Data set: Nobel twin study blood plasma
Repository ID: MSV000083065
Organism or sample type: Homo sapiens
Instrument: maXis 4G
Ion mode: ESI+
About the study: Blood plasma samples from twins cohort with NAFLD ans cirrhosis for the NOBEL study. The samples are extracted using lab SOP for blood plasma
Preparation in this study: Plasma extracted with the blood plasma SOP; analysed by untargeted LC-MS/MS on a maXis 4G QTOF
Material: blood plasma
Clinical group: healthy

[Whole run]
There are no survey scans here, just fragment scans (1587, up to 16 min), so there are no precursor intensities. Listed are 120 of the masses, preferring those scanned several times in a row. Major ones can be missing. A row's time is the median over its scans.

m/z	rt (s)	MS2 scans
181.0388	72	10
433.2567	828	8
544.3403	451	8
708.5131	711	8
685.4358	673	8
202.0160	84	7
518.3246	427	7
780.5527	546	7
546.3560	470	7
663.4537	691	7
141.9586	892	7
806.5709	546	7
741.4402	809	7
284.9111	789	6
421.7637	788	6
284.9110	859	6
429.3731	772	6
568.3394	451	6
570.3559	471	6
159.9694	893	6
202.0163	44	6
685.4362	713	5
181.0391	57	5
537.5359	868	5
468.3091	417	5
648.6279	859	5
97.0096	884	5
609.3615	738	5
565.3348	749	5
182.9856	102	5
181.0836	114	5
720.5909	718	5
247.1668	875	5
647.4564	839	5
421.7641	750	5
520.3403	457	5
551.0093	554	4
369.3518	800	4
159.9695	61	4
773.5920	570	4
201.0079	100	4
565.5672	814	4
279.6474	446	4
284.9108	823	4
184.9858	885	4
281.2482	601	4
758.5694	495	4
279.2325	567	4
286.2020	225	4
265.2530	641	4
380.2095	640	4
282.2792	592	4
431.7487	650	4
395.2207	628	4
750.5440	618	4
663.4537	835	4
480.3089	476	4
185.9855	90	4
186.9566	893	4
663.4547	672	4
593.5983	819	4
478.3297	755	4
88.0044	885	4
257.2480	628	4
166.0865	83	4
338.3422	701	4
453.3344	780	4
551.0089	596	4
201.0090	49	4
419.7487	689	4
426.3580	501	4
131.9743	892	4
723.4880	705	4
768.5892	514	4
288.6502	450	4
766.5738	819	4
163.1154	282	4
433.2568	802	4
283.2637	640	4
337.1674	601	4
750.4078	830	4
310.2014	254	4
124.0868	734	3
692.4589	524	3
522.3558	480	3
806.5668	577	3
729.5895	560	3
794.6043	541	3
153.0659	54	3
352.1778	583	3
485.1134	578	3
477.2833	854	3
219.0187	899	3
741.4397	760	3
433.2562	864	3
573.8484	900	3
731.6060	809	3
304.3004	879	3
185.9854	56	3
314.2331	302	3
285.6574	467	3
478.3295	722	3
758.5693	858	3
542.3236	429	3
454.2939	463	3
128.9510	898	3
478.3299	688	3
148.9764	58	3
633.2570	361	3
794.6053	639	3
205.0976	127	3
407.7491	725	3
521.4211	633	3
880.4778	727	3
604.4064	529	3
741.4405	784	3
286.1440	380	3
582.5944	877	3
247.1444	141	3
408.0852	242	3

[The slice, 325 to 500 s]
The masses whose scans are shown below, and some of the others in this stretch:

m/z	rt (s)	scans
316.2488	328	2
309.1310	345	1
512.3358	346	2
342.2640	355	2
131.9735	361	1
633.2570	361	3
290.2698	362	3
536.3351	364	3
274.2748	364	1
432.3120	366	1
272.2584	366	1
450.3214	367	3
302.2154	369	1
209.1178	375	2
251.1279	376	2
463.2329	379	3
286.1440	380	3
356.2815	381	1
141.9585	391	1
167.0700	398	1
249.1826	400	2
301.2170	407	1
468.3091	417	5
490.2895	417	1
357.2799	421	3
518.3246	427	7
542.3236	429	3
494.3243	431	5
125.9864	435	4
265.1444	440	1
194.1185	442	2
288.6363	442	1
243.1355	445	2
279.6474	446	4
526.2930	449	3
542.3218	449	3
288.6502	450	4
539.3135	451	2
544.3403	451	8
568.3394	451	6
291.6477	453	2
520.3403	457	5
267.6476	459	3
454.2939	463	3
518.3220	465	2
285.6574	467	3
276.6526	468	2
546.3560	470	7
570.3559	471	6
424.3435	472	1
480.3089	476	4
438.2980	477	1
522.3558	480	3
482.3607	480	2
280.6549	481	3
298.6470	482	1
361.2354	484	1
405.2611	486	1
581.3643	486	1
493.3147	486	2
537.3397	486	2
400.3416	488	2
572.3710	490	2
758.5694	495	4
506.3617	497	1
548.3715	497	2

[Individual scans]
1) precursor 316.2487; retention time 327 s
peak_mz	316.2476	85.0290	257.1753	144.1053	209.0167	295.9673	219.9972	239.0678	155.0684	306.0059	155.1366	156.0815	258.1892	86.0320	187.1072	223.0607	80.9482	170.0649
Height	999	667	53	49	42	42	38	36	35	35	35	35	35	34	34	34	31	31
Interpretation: Ion formula C17H34NO4+; adduct and structure open. Likely class: Fatty Acyls.
Peak assignments: 316.2476 C17H34NO4+ precursor | 257.1753 C14H25O4+ (C3H9N lost) | 85.0290 C4H5O2+

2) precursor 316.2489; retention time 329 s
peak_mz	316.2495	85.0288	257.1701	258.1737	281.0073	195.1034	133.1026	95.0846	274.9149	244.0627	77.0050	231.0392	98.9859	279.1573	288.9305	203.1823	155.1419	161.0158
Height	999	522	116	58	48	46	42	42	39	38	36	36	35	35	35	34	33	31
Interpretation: Ion formula C17H34NO4+; adduct and structure open. Likely class: Fatty Acyls.
Peak assignments: 316.2495 C17H34NO4+ precursor | 95.0846 C7H11+ | 85.0288 C4H5O2+

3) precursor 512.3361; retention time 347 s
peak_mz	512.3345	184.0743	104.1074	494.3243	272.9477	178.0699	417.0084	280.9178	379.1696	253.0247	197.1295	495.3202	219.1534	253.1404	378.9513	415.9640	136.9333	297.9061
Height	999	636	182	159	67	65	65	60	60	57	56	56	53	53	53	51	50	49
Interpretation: Ion formula C24H51NO8P+; adduct and structure open. Likely class: Glycerophospholipids.
Peak assignments: 512.3345 C24H51NO8P+ precursor | 494.3243 C24H49NO7P+ (H2O lost) | 197.1295 C8H22O3P+ | 184.0743 C5H15NO4P+ | 104.1074 C5H14NO+

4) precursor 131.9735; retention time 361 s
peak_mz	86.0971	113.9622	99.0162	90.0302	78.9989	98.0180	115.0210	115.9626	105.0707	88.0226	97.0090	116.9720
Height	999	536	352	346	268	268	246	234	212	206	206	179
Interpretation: Probably not a sample metabolite as such: iron adduct ion, FeC2H6NO2+. A better scan would help confirm this.

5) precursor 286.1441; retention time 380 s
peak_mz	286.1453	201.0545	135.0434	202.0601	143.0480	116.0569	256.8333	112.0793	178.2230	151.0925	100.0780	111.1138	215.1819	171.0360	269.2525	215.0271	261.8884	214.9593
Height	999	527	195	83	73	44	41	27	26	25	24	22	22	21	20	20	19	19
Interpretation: Ion formula C17H20NO3+; adduct and structure open. Likely class: Benzodioxoles.
Peak assignments: 286.1453 C17H20NO3+ precursor | 201.0545 C12H9O3+ (C5H11N lost) | 135.0434 C8H7O2+

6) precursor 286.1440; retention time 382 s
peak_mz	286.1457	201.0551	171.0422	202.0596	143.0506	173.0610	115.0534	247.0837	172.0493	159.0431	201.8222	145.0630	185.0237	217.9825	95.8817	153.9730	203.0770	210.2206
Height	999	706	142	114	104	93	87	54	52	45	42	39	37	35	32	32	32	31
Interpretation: Ion formula C17H20NO3+; adduct and structure open. Likely class: Benzodioxoles.
Peak assignments: 286.1457 C17H20NO3+ precursor | 201.0551 C12H9O3+ (C5H11N lost) | 159.0431 C10H7O2+ | 115.0534 C9H7+

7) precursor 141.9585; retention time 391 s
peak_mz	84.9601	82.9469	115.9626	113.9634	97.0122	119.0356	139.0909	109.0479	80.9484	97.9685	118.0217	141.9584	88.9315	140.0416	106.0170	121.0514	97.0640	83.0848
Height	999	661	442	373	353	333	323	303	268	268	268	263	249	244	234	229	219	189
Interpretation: Precursor loses CO to 113.9634, CO2 to 97.9685. Formula: undetermined. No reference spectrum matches.

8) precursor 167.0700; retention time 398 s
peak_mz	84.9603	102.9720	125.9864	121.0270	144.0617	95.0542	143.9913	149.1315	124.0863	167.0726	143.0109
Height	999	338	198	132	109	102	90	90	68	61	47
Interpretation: Ion formula probably C9H11O3+. Much of the strong signal is not assigned to this ion.

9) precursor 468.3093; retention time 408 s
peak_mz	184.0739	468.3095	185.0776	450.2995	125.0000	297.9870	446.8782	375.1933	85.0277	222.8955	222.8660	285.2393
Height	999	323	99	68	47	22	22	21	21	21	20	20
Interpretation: Ion formula probably C22H47NO7P+. A better scan would help confirm this.
Peak assignments: 468.3095 C22H47NO7P+ precursor | 450.2995 C22H45NO6P+ (H2O lost) | 184.0739 C5H15NO4P+ | 125.0000 C2H6O4P+

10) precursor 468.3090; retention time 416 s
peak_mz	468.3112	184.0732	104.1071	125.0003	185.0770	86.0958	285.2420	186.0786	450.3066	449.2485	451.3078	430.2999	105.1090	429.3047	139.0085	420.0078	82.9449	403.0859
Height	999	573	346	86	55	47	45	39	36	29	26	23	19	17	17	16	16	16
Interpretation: Lipid: LPC 14:0 (C22H46NO7P, [M+H]+). The spectrum gives chain length, not branching or attachment site.
Peak assignments: 468.3112 C22H47NO7P+ precursor | 285.2420 C17H33O3+ | 184.0732 C5H15NO4P+ | 125.0003 C2H6O4P+ | 104.1071 C5H14NO+ | 86.0958 C5H12N+

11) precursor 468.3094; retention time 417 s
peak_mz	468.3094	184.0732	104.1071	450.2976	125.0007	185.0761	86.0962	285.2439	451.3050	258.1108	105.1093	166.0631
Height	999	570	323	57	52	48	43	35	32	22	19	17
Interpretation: lysophosphatidylcholine; LPC 14:0; C22H46NO7P; [M+H]+.
Peak assignments: 468.3094 C22H47NO7P+ precursor | 450.2976 C22H45NO6P+ (H2O lost) | 285.2439 C17H33O3+ | 184.0732 C5H15NO4P+ | 125.0007 C2H6O4P+ | 104.1071 C5H14NO+ | 86.0962 C5H12N+

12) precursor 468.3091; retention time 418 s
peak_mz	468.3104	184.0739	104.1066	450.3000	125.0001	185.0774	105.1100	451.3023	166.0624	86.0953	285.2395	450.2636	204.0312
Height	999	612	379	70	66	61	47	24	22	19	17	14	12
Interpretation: Level 3: LPC 14:0 | C22H46NO7P | [M+H]+. The spectrum gives chain length, not branching or attachment site.
Peak assignments: 468.3104 C22H47NO7P+ precursor | 450.3000 C22H45NO6P+ (H2O lost) | 184.0739 C5H15NO4P+ | 125.0001 C2H6O4P+ | 104.1066 C5H14NO+

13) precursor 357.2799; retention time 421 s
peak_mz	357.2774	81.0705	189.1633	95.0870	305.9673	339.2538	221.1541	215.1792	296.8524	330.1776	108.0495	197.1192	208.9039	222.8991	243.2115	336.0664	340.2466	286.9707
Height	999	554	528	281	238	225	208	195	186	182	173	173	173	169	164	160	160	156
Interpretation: Ion formula probably C24H37O2+. Much of the strong signal is not assigned to this ion.

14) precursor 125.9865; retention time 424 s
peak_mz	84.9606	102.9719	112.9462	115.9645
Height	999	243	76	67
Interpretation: Probably not a sample metabolite as such: calcium adduct ion, CaC3H4NO2+.

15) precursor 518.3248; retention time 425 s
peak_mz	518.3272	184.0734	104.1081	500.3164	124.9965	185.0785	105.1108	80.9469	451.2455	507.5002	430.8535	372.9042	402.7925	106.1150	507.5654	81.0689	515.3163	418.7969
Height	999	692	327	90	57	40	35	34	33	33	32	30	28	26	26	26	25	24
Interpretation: A weak lead: LPC 18:3, C26H48NO7P, [M+H]+.
Peak assignments: 518.3272 C26H49NO7P+ precursor | 500.3164 C26H47NO6P+ (H2O lost) | 184.0734 C5H15NO4P+

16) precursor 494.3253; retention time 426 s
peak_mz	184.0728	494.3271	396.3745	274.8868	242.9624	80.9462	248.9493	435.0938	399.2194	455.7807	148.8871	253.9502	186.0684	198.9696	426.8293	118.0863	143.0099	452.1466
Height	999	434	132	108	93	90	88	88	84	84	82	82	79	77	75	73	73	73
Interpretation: A weak lead: LPC 16:1, C24H48NO7P, [M+H]+.
Peak assignments: 494.3271 C24H49NO7P+ precursor | 184.0728 C5H15NO4P+ | 143.0099 C2H8O5P+ | 118.0863 C5H12NO2+

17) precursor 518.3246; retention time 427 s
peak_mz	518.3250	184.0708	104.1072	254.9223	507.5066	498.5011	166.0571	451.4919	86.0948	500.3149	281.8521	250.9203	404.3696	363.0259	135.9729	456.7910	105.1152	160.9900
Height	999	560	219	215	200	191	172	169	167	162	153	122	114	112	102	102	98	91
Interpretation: Ion formula probably C26H49NO7P+.

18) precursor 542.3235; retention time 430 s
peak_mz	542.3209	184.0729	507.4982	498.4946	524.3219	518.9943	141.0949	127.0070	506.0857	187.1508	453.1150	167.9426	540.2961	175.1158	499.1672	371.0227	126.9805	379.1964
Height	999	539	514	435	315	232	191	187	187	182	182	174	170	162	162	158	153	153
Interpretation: A weak lead: LPC 20:5, C28H48NO7P, [M+H]+. Much of the strong signal is not assigned to this ion.

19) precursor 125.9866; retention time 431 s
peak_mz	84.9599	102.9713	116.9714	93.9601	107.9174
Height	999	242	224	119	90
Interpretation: Ion formula probably C3H6Cl2N+. A better scan would help confirm this.
Peak assignments: 84.9599 CH3Cl2+ (C2H3N lost)

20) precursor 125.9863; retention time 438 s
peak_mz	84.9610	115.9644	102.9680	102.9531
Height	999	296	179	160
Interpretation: Probably not a sample metabolite as such: calcium adduct ion, CaC3H4NO2+.

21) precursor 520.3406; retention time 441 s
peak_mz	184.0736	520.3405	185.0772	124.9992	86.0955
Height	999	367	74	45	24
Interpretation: Ion C26H51NO7P+, likely [M+H]+ of C26H50NO7P; structure open. Likely class: Glycerophospholipids.
Peak assignments: 184.0736 C5H15NO4P+ | 124.9992 C2H6O4P+

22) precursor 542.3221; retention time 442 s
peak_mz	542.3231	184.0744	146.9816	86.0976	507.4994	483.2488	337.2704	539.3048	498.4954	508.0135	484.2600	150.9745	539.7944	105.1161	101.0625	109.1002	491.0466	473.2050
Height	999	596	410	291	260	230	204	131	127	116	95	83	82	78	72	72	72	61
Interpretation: Ion formula probably C26H50NNaO7P+.

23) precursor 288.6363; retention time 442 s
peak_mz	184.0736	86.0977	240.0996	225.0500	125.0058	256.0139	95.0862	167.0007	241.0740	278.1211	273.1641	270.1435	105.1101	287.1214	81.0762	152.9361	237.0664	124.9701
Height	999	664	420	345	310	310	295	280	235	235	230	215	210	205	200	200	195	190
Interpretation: Formula: undetermined. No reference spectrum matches.

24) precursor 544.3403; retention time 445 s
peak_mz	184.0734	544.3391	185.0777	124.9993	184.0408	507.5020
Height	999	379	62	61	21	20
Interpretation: A weak lead: LPC 20:4, C28H50NO7P, [M+H]+.
Peak assignments: 544.3391 C28H51NO7P+ precursor | 184.0734 C5H15NO4P+ | 124.9993 C2H6O4P+

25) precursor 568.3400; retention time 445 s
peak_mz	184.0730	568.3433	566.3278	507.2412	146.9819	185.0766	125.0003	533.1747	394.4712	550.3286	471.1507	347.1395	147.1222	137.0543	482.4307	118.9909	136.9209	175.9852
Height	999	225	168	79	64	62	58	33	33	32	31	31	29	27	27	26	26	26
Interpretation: Ion formula probably C28H52NNaO7P+. Likely class: Glycerophospholipids. A better scan would help confirm this.
Peak assignments: 568.3433 C28H52NNaO7P+ precursor | 146.9819 C2H5NaO4P+

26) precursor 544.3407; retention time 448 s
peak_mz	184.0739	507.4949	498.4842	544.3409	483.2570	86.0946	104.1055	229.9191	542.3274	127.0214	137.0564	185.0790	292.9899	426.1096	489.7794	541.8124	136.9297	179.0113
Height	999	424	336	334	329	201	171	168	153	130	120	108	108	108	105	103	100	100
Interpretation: A weak lead: LPC 20:4, C28H50NO7P, [M+H]+. Much of the strong signal is not assigned to this ion.

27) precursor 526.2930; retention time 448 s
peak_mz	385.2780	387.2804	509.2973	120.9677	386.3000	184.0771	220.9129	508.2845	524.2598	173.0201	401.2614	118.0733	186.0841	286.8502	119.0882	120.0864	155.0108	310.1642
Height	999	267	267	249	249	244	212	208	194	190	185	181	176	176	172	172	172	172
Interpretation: Ion formula probably C27H45NO7P+. Much of the strong signal is not assigned to this ion.

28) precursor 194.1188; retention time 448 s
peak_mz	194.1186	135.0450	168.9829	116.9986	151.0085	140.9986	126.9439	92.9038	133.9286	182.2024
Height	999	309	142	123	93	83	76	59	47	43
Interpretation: Ion formula probably C11H16NO2+. A better scan would help confirm this.

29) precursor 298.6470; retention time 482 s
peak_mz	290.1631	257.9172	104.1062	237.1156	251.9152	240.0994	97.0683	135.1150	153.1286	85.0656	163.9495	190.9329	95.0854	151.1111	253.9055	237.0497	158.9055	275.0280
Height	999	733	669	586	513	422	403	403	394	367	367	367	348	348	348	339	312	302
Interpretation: Formula: undetermined. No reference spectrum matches.

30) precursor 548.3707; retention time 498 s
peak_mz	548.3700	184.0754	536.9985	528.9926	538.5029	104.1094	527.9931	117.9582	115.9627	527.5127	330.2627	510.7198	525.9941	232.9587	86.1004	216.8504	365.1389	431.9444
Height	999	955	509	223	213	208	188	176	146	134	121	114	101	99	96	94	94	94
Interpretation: A weak lead: LPC 20:2 or its isomer PC O-20:2, C28H54NO7P, [M+H]+.

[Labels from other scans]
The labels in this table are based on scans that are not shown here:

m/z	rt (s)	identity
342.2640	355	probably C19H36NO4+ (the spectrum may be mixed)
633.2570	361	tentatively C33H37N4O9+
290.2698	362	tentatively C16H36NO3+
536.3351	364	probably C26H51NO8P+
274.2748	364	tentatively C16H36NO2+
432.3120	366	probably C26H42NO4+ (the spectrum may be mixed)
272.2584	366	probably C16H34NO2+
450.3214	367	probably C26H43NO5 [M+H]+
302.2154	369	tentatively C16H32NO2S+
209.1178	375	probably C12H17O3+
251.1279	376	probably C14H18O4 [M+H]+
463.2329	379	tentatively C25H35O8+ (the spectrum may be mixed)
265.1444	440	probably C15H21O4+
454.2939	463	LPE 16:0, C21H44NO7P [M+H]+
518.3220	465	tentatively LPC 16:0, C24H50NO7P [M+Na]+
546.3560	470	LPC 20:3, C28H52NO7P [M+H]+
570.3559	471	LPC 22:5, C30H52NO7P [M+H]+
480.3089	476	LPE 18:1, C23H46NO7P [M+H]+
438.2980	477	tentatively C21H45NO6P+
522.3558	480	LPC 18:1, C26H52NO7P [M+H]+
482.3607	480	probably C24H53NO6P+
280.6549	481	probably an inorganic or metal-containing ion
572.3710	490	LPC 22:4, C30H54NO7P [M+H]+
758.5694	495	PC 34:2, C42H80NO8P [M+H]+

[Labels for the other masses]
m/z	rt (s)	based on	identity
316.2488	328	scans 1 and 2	C17H34NO4+
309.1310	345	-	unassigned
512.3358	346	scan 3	C24H51NO8P+
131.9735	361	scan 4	probably an iron adduct ion
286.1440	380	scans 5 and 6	C17H20NO3+
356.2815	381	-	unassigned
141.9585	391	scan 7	unassigned
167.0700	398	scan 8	tentatively C9H11O3+ (the spectrum may be mixed)
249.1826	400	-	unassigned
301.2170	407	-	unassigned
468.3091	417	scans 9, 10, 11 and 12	LPC 14:0, C22H46NO7P [M+H]+
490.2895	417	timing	probably [M+Na]+ of the molecule that gives 468.3091 (LPC 14:0)
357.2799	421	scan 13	tentatively C24H37O2+ (the spectrum may be mixed)
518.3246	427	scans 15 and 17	tentatively LPC 18:3, C26H48NO7P [M+H]+
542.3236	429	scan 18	tentatively LPC 20:5, C28H48NO7P [M+H]+ (the spectrum may be mixed)
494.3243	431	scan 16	tentatively LPC 16:1, C24H48NO7P [M+H]+
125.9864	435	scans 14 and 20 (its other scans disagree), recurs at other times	probably a calcium adduct ion (perhaps background, or a peak's tail)
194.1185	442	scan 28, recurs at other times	tentatively C11H16NO2+ (perhaps background, or a peak's tail)
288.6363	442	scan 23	unassigned
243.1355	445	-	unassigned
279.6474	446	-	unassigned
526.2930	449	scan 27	tentatively C27H45NO7P+ (the spectrum may be mixed)
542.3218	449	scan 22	tentatively C26H50NNaO7P+
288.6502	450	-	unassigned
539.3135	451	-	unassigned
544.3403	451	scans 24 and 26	tentatively LPC 20:4, C28H50NO7P [M+H]+
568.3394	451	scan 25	tentatively C28H52NNaO7P+
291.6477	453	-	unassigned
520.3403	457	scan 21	probably C26H50NO7P [M+H]+
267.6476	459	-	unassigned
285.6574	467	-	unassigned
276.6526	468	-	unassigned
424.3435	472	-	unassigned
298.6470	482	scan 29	unassigned
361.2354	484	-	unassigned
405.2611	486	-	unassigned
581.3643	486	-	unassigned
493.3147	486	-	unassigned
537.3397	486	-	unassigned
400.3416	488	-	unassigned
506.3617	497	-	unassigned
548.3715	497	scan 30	tentatively LPC 20:2 or its isomer PC O-20:2, C28H54NO7P [M+H]+

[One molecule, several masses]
- At 417 s, 2 masses probably come from one molecule, LPC 14:0 (C22H46NO7P): 468.3091 [M+H]+ and 490.2895 [M+Na]+.